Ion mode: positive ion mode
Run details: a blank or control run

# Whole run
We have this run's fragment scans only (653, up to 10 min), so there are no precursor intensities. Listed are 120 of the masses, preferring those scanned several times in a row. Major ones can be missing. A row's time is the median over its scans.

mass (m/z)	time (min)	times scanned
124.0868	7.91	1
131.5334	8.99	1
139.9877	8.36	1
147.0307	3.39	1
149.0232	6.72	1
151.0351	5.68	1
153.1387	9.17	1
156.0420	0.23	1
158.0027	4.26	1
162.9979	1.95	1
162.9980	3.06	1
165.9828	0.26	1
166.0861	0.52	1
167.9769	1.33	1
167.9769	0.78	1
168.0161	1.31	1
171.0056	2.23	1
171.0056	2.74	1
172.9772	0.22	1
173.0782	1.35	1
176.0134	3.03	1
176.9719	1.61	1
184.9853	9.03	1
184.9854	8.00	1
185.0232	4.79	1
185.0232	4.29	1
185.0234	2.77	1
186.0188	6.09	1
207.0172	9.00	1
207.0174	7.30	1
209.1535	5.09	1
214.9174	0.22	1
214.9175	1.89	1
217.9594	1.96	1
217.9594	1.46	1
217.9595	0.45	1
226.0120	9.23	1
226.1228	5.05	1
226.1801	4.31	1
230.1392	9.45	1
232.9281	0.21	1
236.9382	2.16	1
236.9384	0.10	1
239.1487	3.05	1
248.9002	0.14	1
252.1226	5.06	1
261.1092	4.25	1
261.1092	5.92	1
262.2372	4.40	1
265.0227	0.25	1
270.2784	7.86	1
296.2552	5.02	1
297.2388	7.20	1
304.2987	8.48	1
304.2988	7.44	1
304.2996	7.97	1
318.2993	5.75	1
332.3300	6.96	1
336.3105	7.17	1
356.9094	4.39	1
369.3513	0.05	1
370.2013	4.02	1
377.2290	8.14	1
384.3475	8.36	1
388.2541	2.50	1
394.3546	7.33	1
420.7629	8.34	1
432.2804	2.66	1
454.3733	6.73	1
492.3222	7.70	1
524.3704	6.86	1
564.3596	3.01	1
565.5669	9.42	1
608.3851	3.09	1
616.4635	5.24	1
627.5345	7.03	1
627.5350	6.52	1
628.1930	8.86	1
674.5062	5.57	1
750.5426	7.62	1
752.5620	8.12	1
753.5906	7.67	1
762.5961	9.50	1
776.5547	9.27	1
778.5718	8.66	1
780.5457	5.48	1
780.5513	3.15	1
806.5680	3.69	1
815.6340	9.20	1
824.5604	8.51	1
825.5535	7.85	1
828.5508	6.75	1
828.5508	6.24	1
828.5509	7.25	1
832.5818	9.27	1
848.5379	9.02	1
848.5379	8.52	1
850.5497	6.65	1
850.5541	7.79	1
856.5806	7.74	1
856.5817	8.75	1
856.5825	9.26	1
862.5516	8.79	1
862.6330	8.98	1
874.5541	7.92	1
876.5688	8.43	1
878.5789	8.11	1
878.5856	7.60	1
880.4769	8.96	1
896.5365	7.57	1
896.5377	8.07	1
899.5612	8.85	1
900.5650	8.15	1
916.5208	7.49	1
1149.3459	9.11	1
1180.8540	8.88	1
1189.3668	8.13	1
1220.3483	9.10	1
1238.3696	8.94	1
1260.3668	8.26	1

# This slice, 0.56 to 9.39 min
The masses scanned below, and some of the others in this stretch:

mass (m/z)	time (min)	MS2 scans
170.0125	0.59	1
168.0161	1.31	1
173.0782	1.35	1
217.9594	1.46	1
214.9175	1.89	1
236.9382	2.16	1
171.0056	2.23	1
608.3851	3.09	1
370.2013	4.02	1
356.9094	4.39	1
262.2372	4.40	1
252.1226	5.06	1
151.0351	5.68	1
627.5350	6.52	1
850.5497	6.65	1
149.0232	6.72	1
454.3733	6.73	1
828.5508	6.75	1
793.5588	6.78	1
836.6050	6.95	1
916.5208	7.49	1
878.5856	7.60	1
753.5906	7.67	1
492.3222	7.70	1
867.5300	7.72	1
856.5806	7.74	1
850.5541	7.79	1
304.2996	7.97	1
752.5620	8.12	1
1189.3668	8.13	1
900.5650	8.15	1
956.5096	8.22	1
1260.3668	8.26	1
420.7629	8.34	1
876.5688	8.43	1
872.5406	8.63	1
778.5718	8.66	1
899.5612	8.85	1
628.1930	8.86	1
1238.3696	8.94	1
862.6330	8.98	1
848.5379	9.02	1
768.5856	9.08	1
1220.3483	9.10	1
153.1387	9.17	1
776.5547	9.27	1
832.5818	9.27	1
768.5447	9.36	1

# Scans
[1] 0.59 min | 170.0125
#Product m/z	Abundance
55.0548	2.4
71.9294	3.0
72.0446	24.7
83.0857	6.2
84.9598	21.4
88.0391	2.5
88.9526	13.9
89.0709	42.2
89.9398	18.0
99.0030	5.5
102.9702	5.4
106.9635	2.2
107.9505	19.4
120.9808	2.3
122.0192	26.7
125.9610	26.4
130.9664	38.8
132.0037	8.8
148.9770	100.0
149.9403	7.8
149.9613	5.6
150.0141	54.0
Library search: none. No formula scored well.

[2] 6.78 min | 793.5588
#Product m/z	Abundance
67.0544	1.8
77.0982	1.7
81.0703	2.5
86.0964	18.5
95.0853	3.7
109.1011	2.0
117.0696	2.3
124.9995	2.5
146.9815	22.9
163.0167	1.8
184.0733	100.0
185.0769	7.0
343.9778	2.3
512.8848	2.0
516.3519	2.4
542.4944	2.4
Best ion formula, uncertain: C45H79NO8P+.

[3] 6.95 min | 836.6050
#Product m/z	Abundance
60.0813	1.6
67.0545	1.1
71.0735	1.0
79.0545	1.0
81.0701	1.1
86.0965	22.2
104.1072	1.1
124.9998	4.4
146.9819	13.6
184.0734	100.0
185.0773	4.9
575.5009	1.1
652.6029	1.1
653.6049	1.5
Best ion formula, uncertain: C46H86NNaO8P+. The selected precursor is its M+2 isotope peak. Estimated probability 0.58.

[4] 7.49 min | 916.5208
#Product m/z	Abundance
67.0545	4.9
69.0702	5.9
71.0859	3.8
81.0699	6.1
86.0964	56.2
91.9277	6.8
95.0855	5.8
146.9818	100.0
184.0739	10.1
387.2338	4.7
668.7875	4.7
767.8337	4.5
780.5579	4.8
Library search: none. No formula scored well.

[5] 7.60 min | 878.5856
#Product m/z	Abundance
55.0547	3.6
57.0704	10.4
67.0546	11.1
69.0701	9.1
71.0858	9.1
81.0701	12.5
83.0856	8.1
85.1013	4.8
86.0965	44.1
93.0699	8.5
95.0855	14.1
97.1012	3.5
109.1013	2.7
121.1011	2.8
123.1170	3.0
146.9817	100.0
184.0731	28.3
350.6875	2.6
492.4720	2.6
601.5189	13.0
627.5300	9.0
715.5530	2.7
Best ion formula, uncertain: C47H86NNaO10P+. Another ion of the same compound would help confirm this. Estimated probability 0.52.
Peak assignments: m/z 57.0704 C4H9+; m/z 67.0546 C5H7+; m/z 69.0701 C5H9+; m/z 71.0858 C5H11+; m/z 81.0701 C6H9+; m/z 83.0856 C6H11+; m/z 85.1013 C6H13+; m/z 86.0965 C5H12N+; m/z 93.0699 C7H9+; m/z 95.0855 C7H11+; m/z 146.9817 C2H5NaO4P+

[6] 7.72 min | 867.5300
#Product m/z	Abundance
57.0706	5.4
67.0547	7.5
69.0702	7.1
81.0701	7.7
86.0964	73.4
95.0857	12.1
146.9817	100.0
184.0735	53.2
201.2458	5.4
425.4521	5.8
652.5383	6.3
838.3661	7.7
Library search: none. No formula scored well.

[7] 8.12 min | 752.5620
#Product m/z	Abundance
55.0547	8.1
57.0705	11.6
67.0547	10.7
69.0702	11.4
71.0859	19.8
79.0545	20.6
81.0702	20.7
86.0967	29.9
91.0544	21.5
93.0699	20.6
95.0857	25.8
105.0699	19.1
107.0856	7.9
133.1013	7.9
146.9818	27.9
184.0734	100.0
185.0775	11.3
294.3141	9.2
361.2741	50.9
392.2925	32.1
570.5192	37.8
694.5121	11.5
Best ion formula, uncertain: C43H79NO7P+. Estimated probability 0.53. Likely class: Glycerophospholipids.
Peak assignments: m/z 55.0547 C4H7+; m/z 57.0705 C4H9+; m/z 67.0547 C5H7+; m/z 69.0702 C5H9+; m/z 71.0859 C5H11+; m/z 79.0545 C6H7+; m/z 81.0702 C6H9+; m/z 86.0967 C5H12N+; m/z 91.0544 C7H7+; m/z 93.0699 C7H9+; m/z 95.0857 C7H11+; m/z 105.0699 C8H9+; m/z 107.0856 C8H11+; m/z 133.1013 C10H13+; m/z 184.0734 C5H15NO4P+; m/z 294.3141 C20H40N+; m/z 361.2741 C23H37O3+; m/z 392.2925 C20H43NO4P+

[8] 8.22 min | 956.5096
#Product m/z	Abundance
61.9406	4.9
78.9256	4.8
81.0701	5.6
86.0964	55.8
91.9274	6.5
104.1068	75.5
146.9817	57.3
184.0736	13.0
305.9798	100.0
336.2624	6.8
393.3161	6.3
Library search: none. No formula scored well.

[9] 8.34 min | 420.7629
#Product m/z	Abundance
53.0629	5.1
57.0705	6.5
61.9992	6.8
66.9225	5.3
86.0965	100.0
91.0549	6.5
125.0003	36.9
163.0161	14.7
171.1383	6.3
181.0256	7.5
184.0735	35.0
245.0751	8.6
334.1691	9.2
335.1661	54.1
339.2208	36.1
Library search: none. No formula scored well.

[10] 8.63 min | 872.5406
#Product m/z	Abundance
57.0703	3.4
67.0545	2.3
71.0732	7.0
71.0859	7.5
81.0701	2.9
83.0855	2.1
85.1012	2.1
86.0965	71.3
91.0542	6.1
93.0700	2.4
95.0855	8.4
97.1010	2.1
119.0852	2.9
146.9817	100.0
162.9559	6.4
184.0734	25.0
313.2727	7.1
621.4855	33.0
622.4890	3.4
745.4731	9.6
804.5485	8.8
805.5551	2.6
Best ion formula, uncertain: C47H80NNaO10P+. Another ion of the same compound would help confirm this. Estimated probability 0.78.
Peak assignments: m/z 71.0859 C5H11+; m/z 86.0965 C5H12N+; m/z 91.0542 C7H7+; m/z 95.0855 C7H11+; m/z 146.9817 C2H5NaO4P+; m/z 313.2727 C19H37O3+

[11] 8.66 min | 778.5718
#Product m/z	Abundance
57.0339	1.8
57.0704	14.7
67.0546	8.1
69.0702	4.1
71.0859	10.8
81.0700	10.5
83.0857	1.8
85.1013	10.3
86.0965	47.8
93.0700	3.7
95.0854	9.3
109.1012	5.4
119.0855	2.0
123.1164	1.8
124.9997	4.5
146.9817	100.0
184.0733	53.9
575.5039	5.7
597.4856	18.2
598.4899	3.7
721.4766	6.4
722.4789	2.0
Best ion formula, uncertain: C45H81NO7P+. Estimated probability 0.85. Likely class: Glycerophospholipids. This scan alone may not settle the call.
Peak assignments: m/z 57.0704 C4H9+; m/z 67.0546 C5H7+; m/z 69.0702 C5H9+; m/z 71.0859 C5H11+; m/z 81.0700 C6H9+; m/z 85.1013 C6H13+; m/z 86.0965 C5H12N+; m/z 95.0854 C7H11+; m/z 109.1012 C8H13+; m/z 124.9997 C2H6O4P+; m/z 184.0733 C5H15NO4P+; m/z 575.5039 C37H67O4+

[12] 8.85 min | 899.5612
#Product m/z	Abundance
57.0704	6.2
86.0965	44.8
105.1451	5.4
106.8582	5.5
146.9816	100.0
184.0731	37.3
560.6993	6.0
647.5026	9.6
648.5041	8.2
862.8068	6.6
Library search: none. No formula scored well.

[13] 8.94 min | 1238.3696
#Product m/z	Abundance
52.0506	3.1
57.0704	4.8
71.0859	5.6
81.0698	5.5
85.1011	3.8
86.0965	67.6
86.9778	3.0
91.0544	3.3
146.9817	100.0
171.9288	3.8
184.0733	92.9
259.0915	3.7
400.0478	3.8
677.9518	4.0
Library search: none. No formula scored well.

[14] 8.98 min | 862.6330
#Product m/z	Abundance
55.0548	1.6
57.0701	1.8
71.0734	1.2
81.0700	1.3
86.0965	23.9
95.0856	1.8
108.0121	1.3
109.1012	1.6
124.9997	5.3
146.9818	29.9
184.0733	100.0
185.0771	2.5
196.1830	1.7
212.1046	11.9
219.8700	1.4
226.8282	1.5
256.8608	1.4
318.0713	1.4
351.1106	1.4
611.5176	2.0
C50H89NO8P+; most likely C50H88NO8P as [M+H]+. No structure assigned. Estimated probability 0.89.
Peak assignments: m/z 86.0965 C5H12N+; m/z 124.9997 C2H6O4P+; m/z 184.0733 C5H15NO4P+; m/z 212.1046 C7H19NO4P+

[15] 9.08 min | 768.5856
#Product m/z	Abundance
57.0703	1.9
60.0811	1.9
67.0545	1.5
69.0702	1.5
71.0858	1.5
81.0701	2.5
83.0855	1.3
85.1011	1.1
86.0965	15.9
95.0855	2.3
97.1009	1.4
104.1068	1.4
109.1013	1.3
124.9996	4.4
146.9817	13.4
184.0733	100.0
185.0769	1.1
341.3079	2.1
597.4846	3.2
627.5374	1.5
Best ion formula, uncertain: C44H83NO7P+. Estimated probability 0.85. Likely class: Glycerophospholipids.
Peak assignments: m/z 86.0965 C5H12N+; m/z 124.9996 C2H6O4P+; m/z 184.0733 C5H15NO4P+

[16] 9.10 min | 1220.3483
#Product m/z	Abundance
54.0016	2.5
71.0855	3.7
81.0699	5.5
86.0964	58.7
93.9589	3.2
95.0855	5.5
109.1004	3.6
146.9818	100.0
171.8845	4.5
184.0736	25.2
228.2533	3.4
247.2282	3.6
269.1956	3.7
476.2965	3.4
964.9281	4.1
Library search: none. No formula scored well.

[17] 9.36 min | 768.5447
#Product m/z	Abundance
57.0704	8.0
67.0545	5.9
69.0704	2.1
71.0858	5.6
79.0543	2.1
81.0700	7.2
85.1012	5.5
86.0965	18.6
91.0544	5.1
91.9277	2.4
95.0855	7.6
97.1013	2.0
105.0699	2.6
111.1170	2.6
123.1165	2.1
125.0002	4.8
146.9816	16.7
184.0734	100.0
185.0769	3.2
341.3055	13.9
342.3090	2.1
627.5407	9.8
Best ion formula, uncertain: C43H77NO8P+. The selected precursor is its M+2 isotope peak. Estimated probability 0.79.

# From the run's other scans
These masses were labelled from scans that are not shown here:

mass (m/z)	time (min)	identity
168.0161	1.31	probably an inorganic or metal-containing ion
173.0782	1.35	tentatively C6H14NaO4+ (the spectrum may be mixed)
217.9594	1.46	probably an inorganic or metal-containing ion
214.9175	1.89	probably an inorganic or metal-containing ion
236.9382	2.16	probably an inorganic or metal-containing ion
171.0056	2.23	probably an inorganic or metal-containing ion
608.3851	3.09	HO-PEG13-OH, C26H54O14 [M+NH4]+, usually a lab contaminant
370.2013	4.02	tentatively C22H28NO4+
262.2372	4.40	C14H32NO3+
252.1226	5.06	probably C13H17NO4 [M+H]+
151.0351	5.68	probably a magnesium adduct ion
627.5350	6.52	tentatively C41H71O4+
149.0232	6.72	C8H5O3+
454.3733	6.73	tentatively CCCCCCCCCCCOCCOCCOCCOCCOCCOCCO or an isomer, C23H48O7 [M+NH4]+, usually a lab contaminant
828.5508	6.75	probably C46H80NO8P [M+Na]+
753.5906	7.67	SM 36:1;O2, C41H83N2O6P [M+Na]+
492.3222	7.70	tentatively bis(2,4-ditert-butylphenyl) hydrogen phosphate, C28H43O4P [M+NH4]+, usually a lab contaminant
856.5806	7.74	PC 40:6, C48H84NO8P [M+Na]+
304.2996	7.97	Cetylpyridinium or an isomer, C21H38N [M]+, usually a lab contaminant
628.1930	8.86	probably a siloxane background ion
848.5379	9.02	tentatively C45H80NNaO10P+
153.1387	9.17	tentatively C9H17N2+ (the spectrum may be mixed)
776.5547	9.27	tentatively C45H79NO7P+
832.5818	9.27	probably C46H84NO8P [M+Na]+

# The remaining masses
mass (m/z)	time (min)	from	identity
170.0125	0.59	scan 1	unknown
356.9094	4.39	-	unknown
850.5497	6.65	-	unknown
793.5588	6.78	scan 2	perhaps an isotope peak of C45H79NO8P+
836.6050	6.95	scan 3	perhaps an isotope peak of C46H86NNaO8P+
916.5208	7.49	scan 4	unknown
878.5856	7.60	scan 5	tentatively C47H86NNaO10P+
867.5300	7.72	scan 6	unknown
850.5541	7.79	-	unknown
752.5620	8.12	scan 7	tentatively C43H79NO7P+
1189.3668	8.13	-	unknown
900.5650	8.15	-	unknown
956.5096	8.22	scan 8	unknown
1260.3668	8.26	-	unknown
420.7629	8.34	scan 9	unknown
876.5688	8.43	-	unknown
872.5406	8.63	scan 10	tentatively C47H80NNaO10P+
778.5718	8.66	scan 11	tentatively C45H81NO7P+
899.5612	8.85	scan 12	unknown
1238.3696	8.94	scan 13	unknown
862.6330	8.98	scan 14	probably C50H88NO8P [M+H]+
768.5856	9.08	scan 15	tentatively C44H83NO7P+
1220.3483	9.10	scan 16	unknown
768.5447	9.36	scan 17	perhaps an isotope peak of C43H77NO8P+